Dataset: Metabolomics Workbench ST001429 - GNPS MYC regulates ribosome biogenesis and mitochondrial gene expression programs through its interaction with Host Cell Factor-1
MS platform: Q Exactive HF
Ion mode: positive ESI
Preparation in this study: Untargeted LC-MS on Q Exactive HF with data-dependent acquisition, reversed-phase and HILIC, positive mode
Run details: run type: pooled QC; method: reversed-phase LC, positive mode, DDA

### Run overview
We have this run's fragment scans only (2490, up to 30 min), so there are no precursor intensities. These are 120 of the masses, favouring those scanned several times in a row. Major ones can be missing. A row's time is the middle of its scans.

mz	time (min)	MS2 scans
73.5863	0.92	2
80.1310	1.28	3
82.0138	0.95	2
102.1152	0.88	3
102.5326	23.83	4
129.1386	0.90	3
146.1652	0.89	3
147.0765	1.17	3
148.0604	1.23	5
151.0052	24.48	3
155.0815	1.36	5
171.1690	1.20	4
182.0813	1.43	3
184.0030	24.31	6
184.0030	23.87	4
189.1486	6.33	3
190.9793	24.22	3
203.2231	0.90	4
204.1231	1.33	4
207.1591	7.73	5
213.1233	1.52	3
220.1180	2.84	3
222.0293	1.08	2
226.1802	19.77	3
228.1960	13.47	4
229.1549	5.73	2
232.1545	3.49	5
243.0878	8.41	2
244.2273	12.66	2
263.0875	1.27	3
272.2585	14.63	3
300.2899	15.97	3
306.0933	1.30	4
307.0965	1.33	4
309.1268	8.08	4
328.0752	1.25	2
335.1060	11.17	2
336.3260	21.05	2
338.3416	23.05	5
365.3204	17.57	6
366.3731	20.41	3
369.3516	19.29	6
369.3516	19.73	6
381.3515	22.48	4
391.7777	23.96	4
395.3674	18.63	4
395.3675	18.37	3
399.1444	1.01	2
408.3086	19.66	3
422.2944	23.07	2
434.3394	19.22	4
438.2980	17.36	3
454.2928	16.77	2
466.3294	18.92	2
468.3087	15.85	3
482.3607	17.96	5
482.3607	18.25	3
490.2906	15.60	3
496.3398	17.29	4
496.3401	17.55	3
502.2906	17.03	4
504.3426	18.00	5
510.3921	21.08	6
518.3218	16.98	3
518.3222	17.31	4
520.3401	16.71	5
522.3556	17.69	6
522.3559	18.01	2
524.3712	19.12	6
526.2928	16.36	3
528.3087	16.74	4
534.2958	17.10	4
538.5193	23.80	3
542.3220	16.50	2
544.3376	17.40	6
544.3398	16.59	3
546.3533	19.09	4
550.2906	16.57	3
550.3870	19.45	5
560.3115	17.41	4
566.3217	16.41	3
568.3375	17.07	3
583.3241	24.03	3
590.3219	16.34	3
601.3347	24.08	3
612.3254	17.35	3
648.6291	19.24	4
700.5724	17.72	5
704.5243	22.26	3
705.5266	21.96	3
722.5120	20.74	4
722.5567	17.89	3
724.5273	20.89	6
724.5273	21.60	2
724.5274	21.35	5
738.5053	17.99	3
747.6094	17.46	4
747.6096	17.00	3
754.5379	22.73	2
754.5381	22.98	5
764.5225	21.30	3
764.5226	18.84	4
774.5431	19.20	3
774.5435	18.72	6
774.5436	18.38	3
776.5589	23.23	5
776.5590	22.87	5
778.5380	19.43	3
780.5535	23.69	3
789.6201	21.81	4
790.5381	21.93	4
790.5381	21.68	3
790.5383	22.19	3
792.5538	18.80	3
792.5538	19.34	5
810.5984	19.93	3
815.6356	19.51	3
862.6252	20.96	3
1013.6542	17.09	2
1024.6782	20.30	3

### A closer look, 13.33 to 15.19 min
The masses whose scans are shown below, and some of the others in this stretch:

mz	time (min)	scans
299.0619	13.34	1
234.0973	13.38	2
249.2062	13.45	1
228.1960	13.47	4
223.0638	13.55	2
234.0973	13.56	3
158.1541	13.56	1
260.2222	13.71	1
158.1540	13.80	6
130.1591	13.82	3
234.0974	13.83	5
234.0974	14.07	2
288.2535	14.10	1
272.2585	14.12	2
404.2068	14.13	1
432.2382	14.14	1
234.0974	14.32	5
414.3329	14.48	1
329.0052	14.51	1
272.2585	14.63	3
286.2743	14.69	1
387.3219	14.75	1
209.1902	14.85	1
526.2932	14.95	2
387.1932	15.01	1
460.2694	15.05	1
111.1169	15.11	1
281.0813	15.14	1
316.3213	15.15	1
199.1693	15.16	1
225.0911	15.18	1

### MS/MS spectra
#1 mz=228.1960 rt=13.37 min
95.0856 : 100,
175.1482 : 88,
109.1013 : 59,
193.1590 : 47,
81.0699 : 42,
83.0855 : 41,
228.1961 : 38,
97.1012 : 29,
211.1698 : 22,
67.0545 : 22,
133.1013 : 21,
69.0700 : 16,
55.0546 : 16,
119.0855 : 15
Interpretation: The ion is C13H26NO2+. Likely class: Fatty Acyls.
Peaks: m/z 228.1961 C13H26NO2+ (precursor); m/z 211.1698 C13H23O2+ (loss of NH3); m/z 193.1590 C13H21O+ (loss of H2O + NH3); m/z 175.1482 C13H19+ (loss of 2 H2O + NH3); m/z 133.1013 C10H13+; m/z 119.0855 C9H11+; m/z 109.1013 C8H13+; m/z 97.1012 C7H13+; m/z 95.0856 C7H11+; m/z 83.0855 C6H11+; m/z 81.0699 C6H9+; m/z 69.0700 C5H9+; m/z 67.0545 C5H7+; m/z 55.0546 C4H7+

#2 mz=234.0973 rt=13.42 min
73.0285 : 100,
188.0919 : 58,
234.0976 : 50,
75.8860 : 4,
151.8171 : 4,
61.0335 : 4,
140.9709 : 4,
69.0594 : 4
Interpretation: Ion C9H16NO6+, likely [M+H]+ of C9H15NO6; structure open. Likely class: Carboxylic acids and derivatives.
Peaks: m/z 234.0976 C9H16NO6+ (precursor); m/z 188.0919 C8H14NO4+ (loss of CH2O2); m/z 73.0285 C3H5O2+
Candidates for C9H15NO6 [M+H]+, with the chance of each: 0.28 2-[bis(2-formyloxyethyl)amino]ethyl formate, O=COCCN(CCOC=O)CCOC=O; 0.04 3-[bis(2-formyloxyethyl)amino]propanoic acid, O=COCCN(CCOC=O)CCC(=O)O; 0.68 other

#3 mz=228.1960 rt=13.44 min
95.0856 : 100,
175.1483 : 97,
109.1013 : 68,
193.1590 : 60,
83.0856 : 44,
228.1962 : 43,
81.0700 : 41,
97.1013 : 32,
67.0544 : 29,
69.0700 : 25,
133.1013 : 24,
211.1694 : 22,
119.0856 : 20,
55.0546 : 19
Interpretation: The ion is C13H26NO2+. Likely class: Fatty Acyls.
Peaks: m/z 228.1962 C13H26NO2+ (precursor); m/z 211.1694 C13H23O2+ (loss of NH3); m/z 193.1590 C13H21O+ (loss of H2O + NH3); m/z 175.1483 C13H19+ (loss of 2 H2O + NH3); m/z 133.1013 C10H13+; m/z 119.0856 C9H11+; m/z 109.1013 C8H13+; m/z 97.1013 C7H13+; m/z 95.0856 C7H11+; m/z 83.0856 C6H11+; m/z 81.0700 C6H9+; m/z 69.0700 C5H9+; m/z 67.0544 C5H7+; m/z 55.0546 C4H7+

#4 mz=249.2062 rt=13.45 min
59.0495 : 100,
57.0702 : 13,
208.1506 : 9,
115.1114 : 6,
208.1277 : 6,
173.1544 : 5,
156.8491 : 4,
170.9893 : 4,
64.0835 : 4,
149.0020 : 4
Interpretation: Ion C13H29O4+, likely [M+H]+ of C13H28O4; structure open. Likely class: Organooxygen compounds.
Peaks: m/z 173.1544 C10H21O2+ (loss of C3H8O2); m/z 115.1114 C7H15O+; m/z 59.0495 C3H7O+; m/z 57.0702 C4H9+
Candidates for C13H28O4 [M+H]+, with the chance of each: 0.11 Tri(propylene glycol) butyl ether, CCCCOCC(C)OCC(C)OCC(C)O; 0.04 2-[2-(2-butoxypropoxy)propoxy]propan-1-ol, CCCCOC(C)COC(C)COC(C)CO; 0.03 3-[3-(3-butoxypropoxy)propoxy]propan-1-ol, CCCCOCCCOCCCOCCCO; 0.82 other

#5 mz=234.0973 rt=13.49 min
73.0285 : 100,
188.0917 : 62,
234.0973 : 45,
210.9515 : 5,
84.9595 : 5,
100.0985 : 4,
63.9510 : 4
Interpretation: The ion is C9H16NO6+. Likely class: Carboxylic acids and derivatives.
Peaks: m/z 234.0973 C9H16NO6+ (precursor); m/z 188.0917 C8H14NO4+ (loss of CH2O2); m/z 73.0285 C3H5O2+
Candidates for C9H15NO6 [M+H]+, with the chance of each: 0.07 2-[bis(2-formyloxyethyl)amino]ethyl formate, O=COCCN(CCOC=O)CCOC=O; 0.07 3-[bis(2-carboxyethyl)amino]propanoic acid, O=C(O)CCN(CCC(=O)O)CCC(=O)O; 0.86 other

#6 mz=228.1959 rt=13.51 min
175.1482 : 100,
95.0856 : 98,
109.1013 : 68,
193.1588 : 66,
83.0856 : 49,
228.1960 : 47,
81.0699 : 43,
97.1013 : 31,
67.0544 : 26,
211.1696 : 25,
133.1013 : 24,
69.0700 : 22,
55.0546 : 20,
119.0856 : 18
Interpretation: The ion is C13H26NO2+. Likely class: Fatty Acyls.
Peaks: m/z 228.1960 C13H26NO2+ (precursor); m/z 211.1696 C13H23O2+ (loss of NH3); m/z 193.1588 C13H21O+ (loss of H2O + NH3); m/z 175.1482 C13H19+ (loss of 2 H2O + NH3); m/z 133.1013 C10H13+; m/z 119.0856 C9H11+; m/z 109.1013 C8H13+; m/z 97.1013 C7H13+; m/z 95.0856 C7H11+; m/z 83.0856 C6H11+; m/z 81.0699 C6H9+; m/z 69.0700 C5H9+; m/z 67.0544 C5H7+; m/z 55.0546 C4H7+

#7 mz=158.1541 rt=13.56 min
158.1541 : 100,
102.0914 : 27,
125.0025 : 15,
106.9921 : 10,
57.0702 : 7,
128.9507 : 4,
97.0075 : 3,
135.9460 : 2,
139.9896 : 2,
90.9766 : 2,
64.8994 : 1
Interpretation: The ion is C9H20NO+.
Peaks: m/z 158.1541 C9H20NO+ (precursor); m/z 102.0914 C5H12NO+ (loss of C4H8); m/z 57.0702 C4H9+

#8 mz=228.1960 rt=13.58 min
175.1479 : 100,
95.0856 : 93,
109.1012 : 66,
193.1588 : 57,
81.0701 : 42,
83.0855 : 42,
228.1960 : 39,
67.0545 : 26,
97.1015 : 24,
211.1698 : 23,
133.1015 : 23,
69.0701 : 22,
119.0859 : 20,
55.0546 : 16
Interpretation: The ion is C13H26NO2+. Likely class: Fatty Acyls.
Peaks: m/z 228.1960 C13H26NO2+ (precursor); m/z 211.1698 C13H23O2+ (loss of NH3); m/z 193.1588 C13H21O+ (loss of H2O + NH3); m/z 175.1479 C13H19+ (loss of 2 H2O + NH3); m/z 133.1015 C10H13+; m/z 119.0859 C9H11+; m/z 109.1012 C8H13+; m/z 97.1015 C7H13+; m/z 95.0856 C7H11+; m/z 83.0855 C6H11+; m/z 81.0701 C6H9+; m/z 69.0701 C5H9+; m/z 67.0545 C5H7+; m/z 55.0546 C4H7+

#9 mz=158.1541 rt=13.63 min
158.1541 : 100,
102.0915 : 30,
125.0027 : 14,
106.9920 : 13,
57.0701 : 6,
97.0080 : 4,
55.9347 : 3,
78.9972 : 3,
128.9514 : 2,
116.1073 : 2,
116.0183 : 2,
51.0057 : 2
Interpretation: The ion is C9H20NO+.
Peaks: m/z 158.1541 C9H20NO+ (precursor); m/z 116.1073 C6H14NO+ (loss of C3H6); m/z 102.0915 C5H12NO+ (loss of C4H8); m/z 57.0701 C4H9+

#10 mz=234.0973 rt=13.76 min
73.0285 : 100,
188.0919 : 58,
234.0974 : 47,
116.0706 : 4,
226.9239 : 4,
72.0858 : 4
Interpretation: The ion is C9H16NO6+. Likely class: Carboxylic acids and derivatives.
Peaks: m/z 234.0974 C9H16NO6+ (precursor); m/z 188.0919 C8H14NO4+ (loss of CH2O2); m/z 116.0706 C5H10NO2+; m/z 73.0285 C3H5O2+
Candidates for C9H15NO6 [M+H]+, with the chance of each: 0.42 2-[bis(2-formyloxyethyl)amino]ethyl formate, O=COCCN(CCOC=O)CCOC=O; 0.05 3-[bis(2-formyloxyethyl)amino]propanoic acid, O=COCCN(CCOC=O)CCC(=O)O; 0.04 3-[bis(2-carboxyethyl)amino]propanoic acid, O=C(O)CCN(CCC(=O)O)CCC(=O)O; 0.49 other

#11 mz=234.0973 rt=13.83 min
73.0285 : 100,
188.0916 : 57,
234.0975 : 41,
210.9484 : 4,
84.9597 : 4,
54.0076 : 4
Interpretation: The ion is C9H16NO6+. Likely class: Carboxylic acids and derivatives.
Peaks: m/z 234.0975 C9H16NO6+ (precursor); m/z 188.0916 C8H14NO4+ (loss of CH2O2); m/z 73.0285 C3H5O2+
Candidates for C9H15NO6 [M+H]+, with the chance of each: 0.07 2-[bis(2-formyloxyethyl)amino]ethyl formate, O=COCCN(CCOC=O)CCOC=O; 0.07 3-[bis(2-carboxyethyl)amino]propanoic acid, O=C(O)CCN(CCC(=O)O)CCC(=O)O; 0.86 other

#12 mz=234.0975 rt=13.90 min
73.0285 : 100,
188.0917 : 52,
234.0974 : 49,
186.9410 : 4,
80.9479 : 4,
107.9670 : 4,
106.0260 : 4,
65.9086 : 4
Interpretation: Tentative composition C9H16NO6+.
Peaks: m/z 234.0974 C9H16NO6+ (precursor); m/z 188.0917 C8H14NO4+ (loss of CH2O2); m/z 73.0285 C3H5O2+

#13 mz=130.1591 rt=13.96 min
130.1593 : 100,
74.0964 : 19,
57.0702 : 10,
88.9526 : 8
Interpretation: The ion is C8H20N+. Likely class: Organonitrogen compounds.
Peaks: m/z 130.1593 C8H20N+ (precursor); m/z 74.0964 C4H12N+ (loss of C4H8); m/z 57.0702 C4H9+ (loss of C4H11N)

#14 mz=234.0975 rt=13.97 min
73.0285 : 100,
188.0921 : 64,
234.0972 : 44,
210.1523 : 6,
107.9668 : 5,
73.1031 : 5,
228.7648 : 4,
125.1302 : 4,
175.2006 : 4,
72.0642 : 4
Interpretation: The ion is C9H16NO6+.
Peaks: m/z 234.0972 C9H16NO6+ (precursor); m/z 188.0921 C8H14NO4+ (loss of CH2O2); m/z 73.0285 C3H5O2+

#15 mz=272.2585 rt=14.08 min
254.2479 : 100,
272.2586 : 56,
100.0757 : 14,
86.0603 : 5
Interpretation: Ion C16H34NO2+, likely [M+H]+ of C16H33NO2; structure open.
Peaks: m/z 272.2586 C16H34NO2+ (precursor); m/z 254.2479 C16H32NO+ (loss of H2O); m/z 100.0757 C5H10NO+; m/z 86.0603 C4H8NO+
Candidates for C16H33NO2 [M+H]+, with the chance of each: 0.11 CCCCCCCCCCCCN1CCOC(O)C1 (in silico); 0.89 other

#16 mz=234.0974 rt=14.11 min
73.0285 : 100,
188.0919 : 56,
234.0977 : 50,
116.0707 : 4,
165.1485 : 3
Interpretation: The ion is C9H16NO6+. Likely class: Carboxylic acids and derivatives.
Peaks: m/z 234.0977 C9H16NO6+ (precursor); m/z 188.0919 C8H14NO4+ (loss of CH2O2); m/z 73.0285 C3H5O2+
Candidates for C9H15NO6 [M+H]+, with the chance of each: 0.42 2-[bis(2-formyloxyethyl)amino]ethyl formate, O=COCCN(CCOC=O)CCOC=O; 0.05 3-[bis(2-formyloxyethyl)amino]propanoic acid, O=COCCN(CCOC=O)CCC(=O)O; 0.04 3-[bis(2-carboxyethyl)amino]propanoic acid, O=C(O)CCN(CCC(=O)O)CCC(=O)O; 0.49 other

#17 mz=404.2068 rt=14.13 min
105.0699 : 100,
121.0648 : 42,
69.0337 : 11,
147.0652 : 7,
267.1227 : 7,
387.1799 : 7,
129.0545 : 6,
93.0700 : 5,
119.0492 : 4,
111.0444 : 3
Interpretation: Ion C22H30NO6+, likely [M+NH4]+ of C22H26O6; structure open.
Peaks: m/z 387.1799 C22H27O6+ (loss of NH3); m/z 267.1227 C14H19O5+; m/z 147.0652 C6H11O4+; m/z 129.0545 C6H9O3+; m/z 121.0648 C8H9O+; m/z 105.0699 C8H9+; m/z 93.0700 C7H9+; m/z 69.0337 C4H5O+
Candidates for C22H26O6 [M+NH4]+, with the chance of each: 0.47 Cc1ccc(C2OC3COC(c4ccc(C)cc4)OC3C(C(O)CO)O2)cc1; 0.09 Cc1ccc(C2OCC(C(O)C(O)C3COC(c4ccc(C)cc4)O3)O2)cc1; 0.04 Cc1ccccc1C1OC2COC(c3ccccc3C)OC2C(C(O)CO)O1; 0.03 Cc1ccc(C2OCC(C3OC(c4ccc(C)cc4)OC3C(O)CO)O2)cc1; 0.37 other

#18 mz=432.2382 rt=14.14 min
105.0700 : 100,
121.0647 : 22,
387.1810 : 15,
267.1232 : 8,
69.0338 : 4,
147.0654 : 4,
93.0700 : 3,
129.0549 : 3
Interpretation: Tentative composition C24H34NO6+.
Peaks: m/z 387.1810 C22H27O6+ (loss of C2H7N); m/z 267.1232 C14H19O5+; m/z 147.0654 C6H11O4+; m/z 121.0647 C8H9O+; m/z 105.0700 C8H9+; m/z 69.0338 C4H5O+

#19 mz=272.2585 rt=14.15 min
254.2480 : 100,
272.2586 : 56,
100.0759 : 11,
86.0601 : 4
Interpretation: Ion C16H34NO2+, likely [M+H]+ of C16H33NO2; structure open.
Peaks: m/z 272.2586 C16H34NO2+ (precursor); m/z 254.2480 C16H32NO+ (loss of H2O); m/z 100.0759 C5H10NO+; m/z 86.0601 C4H8NO+
Candidates for C16H33NO2 [M+H]+, with the chance of each: 0.11 CCCCCCCCCCCCN1CCOC(O)C1 (in silico); 0.89 other

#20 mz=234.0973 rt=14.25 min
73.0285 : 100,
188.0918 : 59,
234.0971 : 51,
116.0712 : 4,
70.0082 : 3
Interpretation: The ion is C9H16NO6+. Likely class: Carboxylic acids and derivatives.
Peaks: m/z 234.0971 C9H16NO6+ (precursor); m/z 188.0918 C8H14NO4+ (loss of CH2O2); m/z 116.0712 C5H10NO2+; m/z 73.0285 C3H5O2+
Candidates for C9H15NO6 [M+H]+, with the chance of each: 0.42 2-[bis(2-formyloxyethyl)amino]ethyl formate, O=COCCN(CCOC=O)CCOC=O; 0.05 3-[bis(2-formyloxyethyl)amino]propanoic acid, O=COCCN(CCOC=O)CCC(=O)O; 0.04 3-[bis(2-carboxyethyl)amino]propanoic acid, O=C(O)CCN(CCC(=O)O)CCC(=O)O; 0.49 other

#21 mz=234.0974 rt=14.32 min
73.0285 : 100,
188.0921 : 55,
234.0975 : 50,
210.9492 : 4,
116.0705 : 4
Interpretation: The ion is C9H16NO6+. Likely class: Carboxylic acids and derivatives.
Peaks: m/z 234.0975 C9H16NO6+ (precursor); m/z 188.0921 C8H14NO4+ (loss of CH2O2); m/z 73.0285 C3H5O2+
Candidates for C9H15NO6 [M+H]+, with the chance of each: 0.42 2-[bis(2-formyloxyethyl)amino]ethyl formate, O=COCCN(CCOC=O)CCOC=O; 0.05 3-[bis(2-formyloxyethyl)amino]propanoic acid, O=COCCN(CCOC=O)CCC(=O)O; 0.04 3-[bis(2-carboxyethyl)amino]propanoic acid, O=C(O)CCN(CCC(=O)O)CCC(=O)O; 0.49 other

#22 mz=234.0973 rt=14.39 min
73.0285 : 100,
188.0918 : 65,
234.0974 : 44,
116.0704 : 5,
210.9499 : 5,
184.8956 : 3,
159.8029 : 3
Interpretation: The ion is C9H16NO6+. Likely class: Carboxylic acids and derivatives.
Peaks: m/z 234.0974 C9H16NO6+ (precursor); m/z 188.0918 C8H14NO4+ (loss of CH2O2); m/z 116.0704 C5H10NO2+; m/z 73.0285 C3H5O2+
Candidates for C9H15NO6 [M+H]+, with the chance of each: 0.42 2-[bis(2-formyloxyethyl)amino]ethyl formate, O=COCCN(CCOC=O)CCOC=O; 0.05 3-[bis(2-formyloxyethyl)amino]propanoic acid, O=COCCN(CCOC=O)CCC(=O)O; 0.04 3-[bis(2-carboxyethyl)amino]propanoic acid, O=C(O)CCN(CCC(=O)O)CCC(=O)O; 0.49 other

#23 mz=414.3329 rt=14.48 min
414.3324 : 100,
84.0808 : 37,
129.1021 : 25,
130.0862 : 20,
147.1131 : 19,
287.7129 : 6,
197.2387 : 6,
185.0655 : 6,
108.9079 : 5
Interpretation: Ion C22H44N3O4+, likely [M+H]+ of C22H43N3O4; structure open. Likely class: Carboxylic acids and derivatives.
Peaks: m/z 414.3324 C22H44N3O4+ (precursor); m/z 147.1131 C6H15N2O2+; m/z 130.0862 C6H12NO2+; m/z 129.1021 C6H13N2O+; m/z 84.0808 C5H10N+
Candidates for C22H43N3O4 [M+H]+, with the chance of each: 0.22 CCCCCCCCCCCCCC(=O)NCC(=O)NC(CCCCN)C(=O)O (in silico); 0.78 other

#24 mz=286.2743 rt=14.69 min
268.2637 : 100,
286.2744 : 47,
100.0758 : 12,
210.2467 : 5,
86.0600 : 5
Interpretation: Ion C17H36NO2+, likely [M+H]+ of C17H35NO2; structure open.
Peaks: m/z 286.2744 C17H36NO2+ (precursor); m/z 268.2637 C17H34NO+ (loss of H2O); m/z 100.0758 C5H10NO+; m/z 86.0600 C4H8NO+

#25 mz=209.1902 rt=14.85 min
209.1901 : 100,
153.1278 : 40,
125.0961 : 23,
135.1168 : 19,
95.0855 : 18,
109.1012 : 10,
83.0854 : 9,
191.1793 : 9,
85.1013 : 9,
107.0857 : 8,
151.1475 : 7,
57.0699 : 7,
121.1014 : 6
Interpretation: The ion is C14H25O+.
Peaks: m/z 209.1901 C14H25O+ (precursor); m/z 191.1793 C14H23+ (loss of H2O); m/z 153.1278 C10H17O+ (loss of C4H8); m/z 151.1475 C11H19+ (loss of C3H6O); m/z 135.1168 C10H15+ (loss of C4H10O); m/z 125.0961 C8H13O+ (loss of C6H12); m/z 121.1014 C9H13+ (loss of C5H12O); m/z 109.1012 C8H13+; m/z 107.0857 C8H11+; m/z 95.0855 C7H11+; m/z 85.1013 C6H13+; m/z 83.0854 C6H11+; m/z 57.0699 C4H9+

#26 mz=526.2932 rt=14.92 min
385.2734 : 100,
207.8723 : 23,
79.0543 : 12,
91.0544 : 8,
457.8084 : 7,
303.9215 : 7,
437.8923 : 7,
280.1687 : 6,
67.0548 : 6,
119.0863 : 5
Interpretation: [M+H]+ of LPE 22:6, C27H44NO7P (rule-based lipid annotation).
Peaks: m/z 385.2734 C25H37O3+; m/z 119.0863 C9H11+; m/z 91.0544 C7H7+; m/z 79.0543 C6H7+; m/z 67.0548 C5H7+

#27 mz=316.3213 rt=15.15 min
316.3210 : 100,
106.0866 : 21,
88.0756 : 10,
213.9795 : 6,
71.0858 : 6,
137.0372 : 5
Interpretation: Ion C19H42NO2+, likely [M+H]+ of C19H41NO2; structure open.
Peaks: m/z 316.3210 C19H42NO2+ (precursor); m/z 106.0866 C4H12NO2+; m/z 88.0756 C4H10NO+; m/z 71.0858 C5H11+
Candidates, with the chance of each: 0.36 2-[2-hydroxyethyl(pentadecyl)amino]ethanol, CCCCCCCCCCCCCCCN(CCO)CCO as [M+H]+; 0.21 FA 19:0, CCCCCCCCCCCCCCCCCCC(=O)O as [M+NH4]+; 0.12 Methyl stearate, CCCCCCCCCCCCCCCCCC(=O)OC as [M+NH4]+; 0.31 other

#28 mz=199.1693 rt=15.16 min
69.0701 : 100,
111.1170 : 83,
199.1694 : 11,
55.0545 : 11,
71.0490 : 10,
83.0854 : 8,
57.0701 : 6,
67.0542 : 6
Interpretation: The ion is C12H23O2+.
Peaks: m/z 199.1694 C12H23O2+ (precursor); m/z 111.1170 C8H15+ (loss of C4H8O2); m/z 83.0854 C6H11+; m/z 71.0490 C4H7O+; m/z 69.0701 C5H9+; m/z 67.0542 C5H7+; m/z 57.0701 C4H9+; m/z 55.0545 C4H7+

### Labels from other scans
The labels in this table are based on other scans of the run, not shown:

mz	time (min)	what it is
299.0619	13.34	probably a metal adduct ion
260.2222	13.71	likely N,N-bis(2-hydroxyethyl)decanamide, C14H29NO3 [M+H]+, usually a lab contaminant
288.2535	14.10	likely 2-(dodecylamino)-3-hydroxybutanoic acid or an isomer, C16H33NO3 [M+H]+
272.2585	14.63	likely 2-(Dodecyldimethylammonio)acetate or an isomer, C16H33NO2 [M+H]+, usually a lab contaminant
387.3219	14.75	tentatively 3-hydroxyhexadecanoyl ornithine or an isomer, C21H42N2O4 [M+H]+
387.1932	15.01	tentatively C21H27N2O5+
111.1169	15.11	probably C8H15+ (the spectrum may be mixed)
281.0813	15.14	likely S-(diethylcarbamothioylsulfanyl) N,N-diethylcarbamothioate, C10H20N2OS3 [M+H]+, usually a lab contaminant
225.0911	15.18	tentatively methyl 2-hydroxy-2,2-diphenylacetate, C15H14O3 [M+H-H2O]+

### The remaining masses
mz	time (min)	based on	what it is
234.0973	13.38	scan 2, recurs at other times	probably C9H15NO6 [M+H]+ (perhaps background, or a peak's tail)
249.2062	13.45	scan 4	probably C13H28O4 [M+H]+
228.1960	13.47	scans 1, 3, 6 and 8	C13H26NO2+
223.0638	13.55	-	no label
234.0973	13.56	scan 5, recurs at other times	C9H16NO6+ (perhaps background, or a peak's tail)
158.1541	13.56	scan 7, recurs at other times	C9H20NO+ (perhaps background, or a peak's tail)
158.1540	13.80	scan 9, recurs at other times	C9H20NO+ (perhaps background, or a peak's tail)
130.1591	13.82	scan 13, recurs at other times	C8H20N+ (perhaps background, or a peak's tail)
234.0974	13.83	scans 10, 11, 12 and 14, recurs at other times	C9H16NO6+ (perhaps background, or a peak's tail)
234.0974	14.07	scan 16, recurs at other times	C9H16NO6+ (perhaps background, or a peak's tail)
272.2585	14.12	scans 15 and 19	probably C16H33NO2 [M+H]+
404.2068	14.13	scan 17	probably C22H26O6 [M+NH4]+
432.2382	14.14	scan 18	tentatively C24H34NO6+
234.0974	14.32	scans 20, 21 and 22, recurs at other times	C9H16NO6+ (perhaps background, or a peak's tail)
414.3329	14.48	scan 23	probably C22H43N3O4 [M+H]+
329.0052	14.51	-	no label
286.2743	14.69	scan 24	probably C17H35NO2 [M+H]+
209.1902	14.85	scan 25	C14H25O+
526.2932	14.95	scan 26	LPE 22:6, C27H44NO7P [M+H]+
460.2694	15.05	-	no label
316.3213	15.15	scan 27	probably C19H41NO2 [M+H]+
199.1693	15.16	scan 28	C12H23O2+